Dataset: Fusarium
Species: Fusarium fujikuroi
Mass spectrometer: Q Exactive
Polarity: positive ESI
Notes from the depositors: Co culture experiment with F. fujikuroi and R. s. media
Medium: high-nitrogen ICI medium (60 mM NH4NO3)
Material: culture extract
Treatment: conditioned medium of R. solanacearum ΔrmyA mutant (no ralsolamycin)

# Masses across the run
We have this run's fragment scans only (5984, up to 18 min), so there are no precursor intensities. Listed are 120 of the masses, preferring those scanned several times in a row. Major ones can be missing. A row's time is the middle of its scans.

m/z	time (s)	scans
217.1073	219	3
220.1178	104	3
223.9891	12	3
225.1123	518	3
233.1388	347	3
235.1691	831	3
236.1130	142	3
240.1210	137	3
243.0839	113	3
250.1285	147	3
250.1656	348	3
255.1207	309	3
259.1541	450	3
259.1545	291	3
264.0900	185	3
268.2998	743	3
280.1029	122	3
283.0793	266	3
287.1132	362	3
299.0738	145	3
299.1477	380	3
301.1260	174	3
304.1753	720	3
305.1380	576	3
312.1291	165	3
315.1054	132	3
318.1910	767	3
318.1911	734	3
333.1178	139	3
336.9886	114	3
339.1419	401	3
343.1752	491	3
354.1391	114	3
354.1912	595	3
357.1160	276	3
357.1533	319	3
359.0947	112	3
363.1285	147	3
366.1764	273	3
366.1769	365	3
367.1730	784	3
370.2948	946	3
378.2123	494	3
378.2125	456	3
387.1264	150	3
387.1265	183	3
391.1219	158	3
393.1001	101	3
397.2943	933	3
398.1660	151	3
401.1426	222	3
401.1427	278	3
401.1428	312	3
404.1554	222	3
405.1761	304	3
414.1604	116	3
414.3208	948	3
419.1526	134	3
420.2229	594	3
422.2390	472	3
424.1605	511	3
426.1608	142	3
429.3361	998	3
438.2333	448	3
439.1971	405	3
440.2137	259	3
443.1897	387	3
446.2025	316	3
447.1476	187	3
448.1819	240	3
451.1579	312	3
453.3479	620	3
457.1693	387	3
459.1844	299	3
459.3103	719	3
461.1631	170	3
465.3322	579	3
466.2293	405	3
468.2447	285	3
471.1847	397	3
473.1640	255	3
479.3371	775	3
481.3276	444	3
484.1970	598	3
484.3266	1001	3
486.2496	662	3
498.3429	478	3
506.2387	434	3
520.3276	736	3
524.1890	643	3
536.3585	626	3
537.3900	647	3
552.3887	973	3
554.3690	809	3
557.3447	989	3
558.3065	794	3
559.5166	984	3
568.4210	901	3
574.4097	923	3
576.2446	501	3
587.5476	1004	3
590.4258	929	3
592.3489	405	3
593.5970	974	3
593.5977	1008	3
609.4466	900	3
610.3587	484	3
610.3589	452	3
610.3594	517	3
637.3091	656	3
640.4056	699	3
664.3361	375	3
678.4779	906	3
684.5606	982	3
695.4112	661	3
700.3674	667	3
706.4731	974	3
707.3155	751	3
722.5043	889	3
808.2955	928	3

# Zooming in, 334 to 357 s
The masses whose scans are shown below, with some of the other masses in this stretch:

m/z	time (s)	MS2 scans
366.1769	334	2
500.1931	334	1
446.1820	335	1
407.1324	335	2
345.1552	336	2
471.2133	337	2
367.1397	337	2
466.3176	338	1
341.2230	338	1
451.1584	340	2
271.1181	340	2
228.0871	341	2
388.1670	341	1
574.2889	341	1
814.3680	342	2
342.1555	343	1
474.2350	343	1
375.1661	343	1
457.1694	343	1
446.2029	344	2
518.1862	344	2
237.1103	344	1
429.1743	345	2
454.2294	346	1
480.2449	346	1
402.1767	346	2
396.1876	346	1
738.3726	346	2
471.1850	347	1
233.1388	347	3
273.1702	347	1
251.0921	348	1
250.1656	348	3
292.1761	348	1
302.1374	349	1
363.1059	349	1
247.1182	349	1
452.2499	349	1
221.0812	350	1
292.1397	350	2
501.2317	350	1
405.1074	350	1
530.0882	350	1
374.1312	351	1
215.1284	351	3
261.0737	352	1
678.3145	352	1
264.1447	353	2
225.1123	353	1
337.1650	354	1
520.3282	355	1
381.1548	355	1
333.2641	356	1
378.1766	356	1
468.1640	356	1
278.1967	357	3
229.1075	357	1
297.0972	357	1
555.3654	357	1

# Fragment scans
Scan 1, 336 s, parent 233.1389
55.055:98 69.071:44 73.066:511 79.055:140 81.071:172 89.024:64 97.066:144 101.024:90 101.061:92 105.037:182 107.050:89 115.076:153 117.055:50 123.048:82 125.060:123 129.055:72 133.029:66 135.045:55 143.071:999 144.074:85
Best ion formula, uncertain: C11H21O5+. This spectrum alone may not be enough to confirm it.
Peak formulas, by exact mass:
55.055 C4H7+
69.071 C5H9+
73.066 C4H9O+
79.055 C6H7+
81.071 C6H9+
89.024 C3H5O3+
97.066 C6H9O+
101.024 C4H5O3+
101.061 C5H9O2+
107.050 C7H7O+
115.076 C6H11O2+
117.055 C5H9O3+
125.060 C7H9O2+
129.055 C6H9O3+
135.045 C8H7O2+

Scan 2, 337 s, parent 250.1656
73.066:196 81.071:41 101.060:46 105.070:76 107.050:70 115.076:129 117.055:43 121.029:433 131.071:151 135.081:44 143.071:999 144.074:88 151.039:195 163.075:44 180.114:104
Best ion formula, uncertain: C11H24NO5+. Much of the strong signal is not assigned to this ion.

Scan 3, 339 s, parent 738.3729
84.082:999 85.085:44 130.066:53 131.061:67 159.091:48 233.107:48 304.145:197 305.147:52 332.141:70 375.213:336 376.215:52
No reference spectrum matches. Formula: undetermined. Small ions: 131.061 C8H7N2+, 130.066 C9H8N+, 84.082 C5H10N+. Commonly read as 84.082 (lysine or pipecolate immonium), though other structures fit.

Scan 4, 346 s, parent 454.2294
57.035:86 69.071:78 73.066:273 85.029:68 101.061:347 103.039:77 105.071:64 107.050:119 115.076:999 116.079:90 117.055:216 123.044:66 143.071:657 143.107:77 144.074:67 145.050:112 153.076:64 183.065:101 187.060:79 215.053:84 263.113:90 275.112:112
Best ion formula, uncertain: C19H36NO11+.
Peak formulas, by exact mass:
57.035 C3H5O+
69.071 C5H9+
73.066 C4H9O+
85.029 C4H5O2+
101.061 C5H9O2+
103.039 C4H7O3+
105.071 C8H9+
107.050 C7H7O+
115.076 C6H11O2+
117.055 C5H9O3+
123.044 C7H7O2+
143.107 C8H15O2+
145.050 C6H9O4+
153.076 C5H13O5+
187.060 C8H11O5+
263.113 C11H19O7+
275.112 C12H19O7+

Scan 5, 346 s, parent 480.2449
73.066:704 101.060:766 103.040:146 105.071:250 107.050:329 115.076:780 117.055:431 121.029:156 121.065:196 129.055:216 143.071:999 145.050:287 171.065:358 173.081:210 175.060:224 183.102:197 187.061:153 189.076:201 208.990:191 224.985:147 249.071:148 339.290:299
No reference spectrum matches. Ranked ion formulas (unconfirmed): C21H38NO11+ 0.57. Assuming C21H38NO11+: peaks explained: 189.076 C8H13O5+, 187.061 C8H11O5+, 183.102 C10H15O3+, 175.060 C7H11O5+, 173.081 C8H13O4+, 171.065 C8H11O4+, 145.050 C6H9O4+, 129.055 C6H9O3+, 121.065 C8H9O+, 121.029 C7H5O2+, 117.055 C5H9O3+, 115.076 C6H11O2+, 107.050 C7H7O+, 105.071 C8H9+, 103.040 C4H7O3+, 101.060 C5H9O2+, 73.066 C4H9O+.

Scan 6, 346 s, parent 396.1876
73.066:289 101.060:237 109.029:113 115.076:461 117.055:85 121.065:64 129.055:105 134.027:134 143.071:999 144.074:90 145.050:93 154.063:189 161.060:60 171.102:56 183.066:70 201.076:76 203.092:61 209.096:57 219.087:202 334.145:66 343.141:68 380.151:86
Best ion formula, uncertain: C16H30NO10+.
Peak formulas, by exact mass:
73.066 C4H9O+
101.060 C5H9O2+
109.029 C6H5O2+
115.076 C6H11O2+
117.055 C5H9O3+
121.065 C8H9O+
129.055 C6H9O3+
145.050 C6H9O4+
154.063 C8H10O3+•
161.060 C10H9O2+
171.102 C9H15O3+
183.066 C9H11O4+
201.076 C9H13O5+
203.092 C9H15O5+
209.096 C15H13O+
219.087 C9H15O6+
343.141 C16H23O8+ (loss of 2 H2O + NH3)

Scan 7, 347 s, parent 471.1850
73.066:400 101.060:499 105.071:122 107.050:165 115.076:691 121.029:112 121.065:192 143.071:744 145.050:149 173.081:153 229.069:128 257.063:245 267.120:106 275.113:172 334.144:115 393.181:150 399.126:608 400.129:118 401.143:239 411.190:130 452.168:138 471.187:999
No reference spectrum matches. Formula: undetermined. Small ions: 107.050 C7H7O+, 105.071 C8H9+, 101.060 C5H9O2+, 73.066 C4H9O+.

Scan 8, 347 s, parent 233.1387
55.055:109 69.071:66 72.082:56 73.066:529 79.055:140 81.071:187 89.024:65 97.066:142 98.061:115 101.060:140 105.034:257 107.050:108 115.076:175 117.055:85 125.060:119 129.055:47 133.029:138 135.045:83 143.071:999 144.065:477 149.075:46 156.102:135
Best ion formula, uncertain: C11H21O5+. This spectrum alone may not be enough to confirm it.
Peak formulas, by exact mass:
55.055 C4H7+
69.071 C5H9+
73.066 C4H9O+
79.055 C6H7+
81.071 C6H9+
89.024 C3H5O3+
97.066 C6H9O+
101.060 C5H9O2+
105.034 C7H5O+
107.050 C7H7O+
115.076 C6H11O2+
117.055 C5H9O3+
125.060 C7H9O2+
129.055 C6H9O3+
135.045 C8H7O2+

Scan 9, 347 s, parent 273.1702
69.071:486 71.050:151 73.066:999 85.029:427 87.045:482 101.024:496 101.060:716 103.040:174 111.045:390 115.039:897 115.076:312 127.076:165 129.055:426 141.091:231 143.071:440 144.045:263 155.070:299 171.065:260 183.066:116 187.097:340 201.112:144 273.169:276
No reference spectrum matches. Ranked ion formulas (unconfirmed): C14H25O5+ 0.82. The first would be C14H24O5 as [M+H]+. Assuming C14H25O5+: fragments: 201.112 C10H17O4+, 187.097 C9H15O4+, 171.065 C8H11O4+, 155.070 C8H11O3+, 141.091 C8H13O2+, 129.055 C6H9O3+, 127.076 C7H11O2+, 115.076 C6H11O2+, 115.039 C5H7O3+, 111.045 C6H7O2+, 103.040 C4H7O3+, 101.060 C5H9O2+, 101.024 C4H5O3+, 87.045 C4H7O2+, 85.029 C4H5O2+, 73.066 C4H9O+, 71.050 C4H7O+, 69.071 C5H9+.

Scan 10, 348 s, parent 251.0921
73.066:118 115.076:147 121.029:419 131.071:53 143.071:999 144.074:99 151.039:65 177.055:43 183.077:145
Best ion formula, uncertain: C13H15O5+.
Peak formulas, by exact mass:
73.066 C4H9O+
115.076 C6H11O2+
121.029 C7H5O2+
131.071 C6H11O3+
151.039 C8H7O3+
177.055 C10H9O3+ (loss of C3H6O2)

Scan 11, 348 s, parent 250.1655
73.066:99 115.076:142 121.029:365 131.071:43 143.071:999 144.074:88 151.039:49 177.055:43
Best ion formula, uncertain: C11H24NO5+. Much of the strong signal is not assigned to this ion.

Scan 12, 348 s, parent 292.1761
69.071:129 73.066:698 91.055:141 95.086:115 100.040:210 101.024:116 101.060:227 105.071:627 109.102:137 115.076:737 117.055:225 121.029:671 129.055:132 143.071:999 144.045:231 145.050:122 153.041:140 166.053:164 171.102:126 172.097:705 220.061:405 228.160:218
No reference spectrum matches. Ranked ion formulas (unconfirmed): C13H26NO6+ 0.72. Assuming C13H26NO6+: peaks explained: 228.160 C12H22NO3+, 172.097 C8H14NO3+, 171.102 C9H15O3+, 145.050 C6H9O4+, 129.055 C6H9O3+, 121.029 C7H5O2+, 117.055 C5H9O3+, 115.076 C6H11O2+, 109.102 C8H13+, 105.071 C8H9+, 101.060 C5H9O2+, 101.024 C4H5O3+, 95.086 C7H11+, 91.055 C7H7+, 73.066 C4H9O+, 69.071 C5H9+.

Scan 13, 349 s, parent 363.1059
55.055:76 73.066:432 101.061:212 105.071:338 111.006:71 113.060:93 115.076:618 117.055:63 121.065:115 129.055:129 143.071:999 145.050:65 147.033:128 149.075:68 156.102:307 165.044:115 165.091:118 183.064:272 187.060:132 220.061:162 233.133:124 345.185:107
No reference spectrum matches. Formula: undetermined. Small ions: 117.055 C5H9O3+, 105.071 C8H9+, 101.061 C5H9O2+, 73.066 C4H9O+, 55.055 C4H7+.

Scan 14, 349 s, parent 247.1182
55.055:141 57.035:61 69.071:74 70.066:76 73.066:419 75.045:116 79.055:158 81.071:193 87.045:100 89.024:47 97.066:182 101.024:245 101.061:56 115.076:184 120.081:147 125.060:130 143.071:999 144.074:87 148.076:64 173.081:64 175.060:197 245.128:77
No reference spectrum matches. Ranked ion formulas (unconfirmed): C11H19O6+ 0.57. The first would be C11H18O6 as [M+H]+. Assuming C11H19O6+: fragments: 175.060 C7H11O5+, 173.081 C8H13O4+, 125.060 C7H9O2+, 115.076 C6H11O2+, 101.061 C5H9O2+, 101.024 C4H5O3+, 97.066 C6H9O+, 89.024 C3H5O3+, 87.045 C4H7O2+, 81.071 C6H9+, 79.055 C6H7+, 75.045 C3H7O2+, 73.066 C4H9O+, 69.071 C5H9+, 57.035 C3H5O+, 55.055 C4H7+. Losses from the precursor: C5H8O4 to 115.076.

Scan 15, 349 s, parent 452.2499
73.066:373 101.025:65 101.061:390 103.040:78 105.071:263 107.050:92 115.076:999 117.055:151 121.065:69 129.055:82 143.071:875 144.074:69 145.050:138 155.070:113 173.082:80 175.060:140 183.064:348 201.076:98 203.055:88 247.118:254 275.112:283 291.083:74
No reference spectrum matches. Ranked ion formulas (unconfirmed): C20H38NO10+ 0.56. The first would be C20H34O10 as [M+NH4]+. Assuming C20H38NO10+: fragment formulas: 275.112 C12H19O7+, 247.118 C11H19O6+, 203.055 C8H11O6+, 201.076 C9H13O5+, 175.060 C7H11O5+, 173.082 C8H13O4+, 155.070 C8H11O3+, 145.050 C6H9O4+, 129.055 C6H9O3+, 121.065 C8H9O+, 117.055 C5H9O3+, 115.076 C6H11O2+, 107.050 C7H7O+, 105.071 C8H9+, 103.040 C4H7O3+, 101.061 C5H9O2+, 101.025 C4H5O3+, 73.066 C4H9O+.

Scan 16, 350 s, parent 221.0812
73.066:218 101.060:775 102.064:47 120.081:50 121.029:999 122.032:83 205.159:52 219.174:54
C12H13O4+; most likely C12H12O4 as [M+H]+. No structure assigned. This scan alone may not settle the call.
Peak formulas, by exact mass:
73.066 C4H9O+
101.060 C5H9O2+
121.029 C7H5O2+

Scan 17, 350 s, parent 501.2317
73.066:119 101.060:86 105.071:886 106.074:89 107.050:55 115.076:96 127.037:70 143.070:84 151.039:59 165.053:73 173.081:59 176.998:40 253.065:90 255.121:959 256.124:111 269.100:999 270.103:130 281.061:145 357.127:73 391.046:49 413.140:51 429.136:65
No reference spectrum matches. Formula: undetermined. Small ions: 107.050 C7H7O+, 105.071 C8H9+, 101.060 C5H9O2+, 73.066 C4H9O+.

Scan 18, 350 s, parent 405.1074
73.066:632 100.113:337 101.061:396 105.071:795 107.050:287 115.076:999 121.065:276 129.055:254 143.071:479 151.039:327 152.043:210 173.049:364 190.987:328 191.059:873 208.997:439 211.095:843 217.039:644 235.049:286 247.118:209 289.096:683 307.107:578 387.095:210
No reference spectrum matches. Ranked ion formulas (unconfirmed): C22H17N2O6+ 0.31; C14H21N4O8S+ 0.11. Small ions: 105.071 C8H9+, 101.061 C5H9O2+, 100.113 C6H14N+, 73.066 C4H9O+.

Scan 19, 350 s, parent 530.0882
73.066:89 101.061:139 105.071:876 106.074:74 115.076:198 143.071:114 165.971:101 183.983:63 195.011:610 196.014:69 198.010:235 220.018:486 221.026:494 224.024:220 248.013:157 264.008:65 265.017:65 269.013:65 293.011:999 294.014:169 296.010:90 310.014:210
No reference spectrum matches. Formula: undetermined. Small ions: 105.071 C8H9+, 101.061 C5H9O2+, 73.066 C4H9O+.

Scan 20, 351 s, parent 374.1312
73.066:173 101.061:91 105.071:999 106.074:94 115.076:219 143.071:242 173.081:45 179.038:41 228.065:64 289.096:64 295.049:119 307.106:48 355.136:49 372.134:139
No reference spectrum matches. Formula: undetermined. Small ions: 105.071 C8H9+, 101.061 C5H9O2+, 73.066 C4H9O+.

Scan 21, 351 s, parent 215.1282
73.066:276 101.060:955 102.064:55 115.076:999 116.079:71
Best ion formula, uncertain: C11H19O4+.
Peak formulas, by exact mass:
73.066 C4H9O+
101.060 C5H9O2+
115.076 C6H11O2+

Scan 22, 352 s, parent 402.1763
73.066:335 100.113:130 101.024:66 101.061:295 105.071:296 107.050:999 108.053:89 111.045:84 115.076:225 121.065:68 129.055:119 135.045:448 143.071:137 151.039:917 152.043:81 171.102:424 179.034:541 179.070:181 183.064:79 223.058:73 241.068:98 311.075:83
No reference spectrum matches. Formula: undetermined. Small ions: 107.050 C7H7O+, 105.071 C8H9+, 101.061 C5H9O2+, 101.024 C4H5O3+, 100.113 C6H14N+, 73.066 C4H9O+.

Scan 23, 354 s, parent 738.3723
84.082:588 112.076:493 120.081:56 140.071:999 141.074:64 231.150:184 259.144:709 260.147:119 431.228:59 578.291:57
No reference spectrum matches. Formula: undetermined. Small ions: 120.081 C8H10N+, 84.082 C5H10N+. Commonly read as 84.082 (lysine or pipecolate immonium), though other structures fit.

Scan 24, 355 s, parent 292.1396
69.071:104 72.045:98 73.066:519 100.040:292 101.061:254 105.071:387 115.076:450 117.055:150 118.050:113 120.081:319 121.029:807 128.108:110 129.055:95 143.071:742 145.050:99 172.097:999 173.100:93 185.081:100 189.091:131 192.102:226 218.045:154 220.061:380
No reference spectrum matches. Formula: undetermined. Small ions: 118.050 C4H8NO3+, 117.055 C5H9O3+, 101.061 C5H9O2+, 100.040 C4H6NO2+, 73.066 C4H9O+, 72.045 C3H6NO+, 69.071 C5H9+.

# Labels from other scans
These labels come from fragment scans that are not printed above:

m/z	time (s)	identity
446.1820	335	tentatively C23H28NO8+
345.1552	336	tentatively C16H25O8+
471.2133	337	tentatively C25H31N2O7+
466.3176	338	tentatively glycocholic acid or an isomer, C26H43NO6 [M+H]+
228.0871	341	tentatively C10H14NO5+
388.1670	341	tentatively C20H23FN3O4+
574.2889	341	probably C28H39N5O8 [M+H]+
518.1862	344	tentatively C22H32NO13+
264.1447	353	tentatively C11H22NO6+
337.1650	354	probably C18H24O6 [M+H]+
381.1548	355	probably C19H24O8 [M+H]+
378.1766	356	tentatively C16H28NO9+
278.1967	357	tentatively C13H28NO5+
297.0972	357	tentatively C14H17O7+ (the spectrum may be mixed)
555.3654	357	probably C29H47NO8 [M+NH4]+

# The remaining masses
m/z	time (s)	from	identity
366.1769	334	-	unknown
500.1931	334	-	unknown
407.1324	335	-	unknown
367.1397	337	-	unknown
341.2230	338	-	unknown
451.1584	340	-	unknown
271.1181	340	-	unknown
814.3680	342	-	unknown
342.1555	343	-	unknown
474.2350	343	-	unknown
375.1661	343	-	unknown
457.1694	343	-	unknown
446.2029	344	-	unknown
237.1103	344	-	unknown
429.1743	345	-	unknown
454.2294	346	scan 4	tentatively C19H36NO11+
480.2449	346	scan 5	unknown
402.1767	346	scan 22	unknown
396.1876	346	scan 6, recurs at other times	tentatively C16H30NO10+ (perhaps background, or a peak's tail)
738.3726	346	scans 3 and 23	unknown
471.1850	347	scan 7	unknown
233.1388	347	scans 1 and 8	tentatively C11H21O5+
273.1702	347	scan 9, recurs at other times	unknown (perhaps background, or a peak's tail)
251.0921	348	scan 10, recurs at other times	tentatively C13H15O5+ (perhaps background, or a peak's tail)
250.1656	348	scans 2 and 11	tentatively C11H24NO5+ (the spectrum may be mixed)
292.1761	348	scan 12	unknown
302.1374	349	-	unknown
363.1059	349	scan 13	unknown
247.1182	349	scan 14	unknown
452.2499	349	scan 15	unknown
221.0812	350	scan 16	probably C12H12O4 [M+H]+
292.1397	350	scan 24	unknown
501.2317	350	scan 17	unknown
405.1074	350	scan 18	unknown
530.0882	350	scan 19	unknown
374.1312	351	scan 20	unknown
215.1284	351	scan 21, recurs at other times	tentatively C11H19O4+ (perhaps background, or a peak's tail)
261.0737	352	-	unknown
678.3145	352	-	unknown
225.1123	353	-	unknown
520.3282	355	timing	probably [M+H-H2O]+ of the molecule that gives 555.3654 (C29H47NO8)
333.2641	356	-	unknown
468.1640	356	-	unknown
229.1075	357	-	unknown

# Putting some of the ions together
- At 357 s, 2 masses probably come from one molecule, C29H47NO8: 555.3654 [M+NH4]+ and 520.3282 [M+H-H2O]+.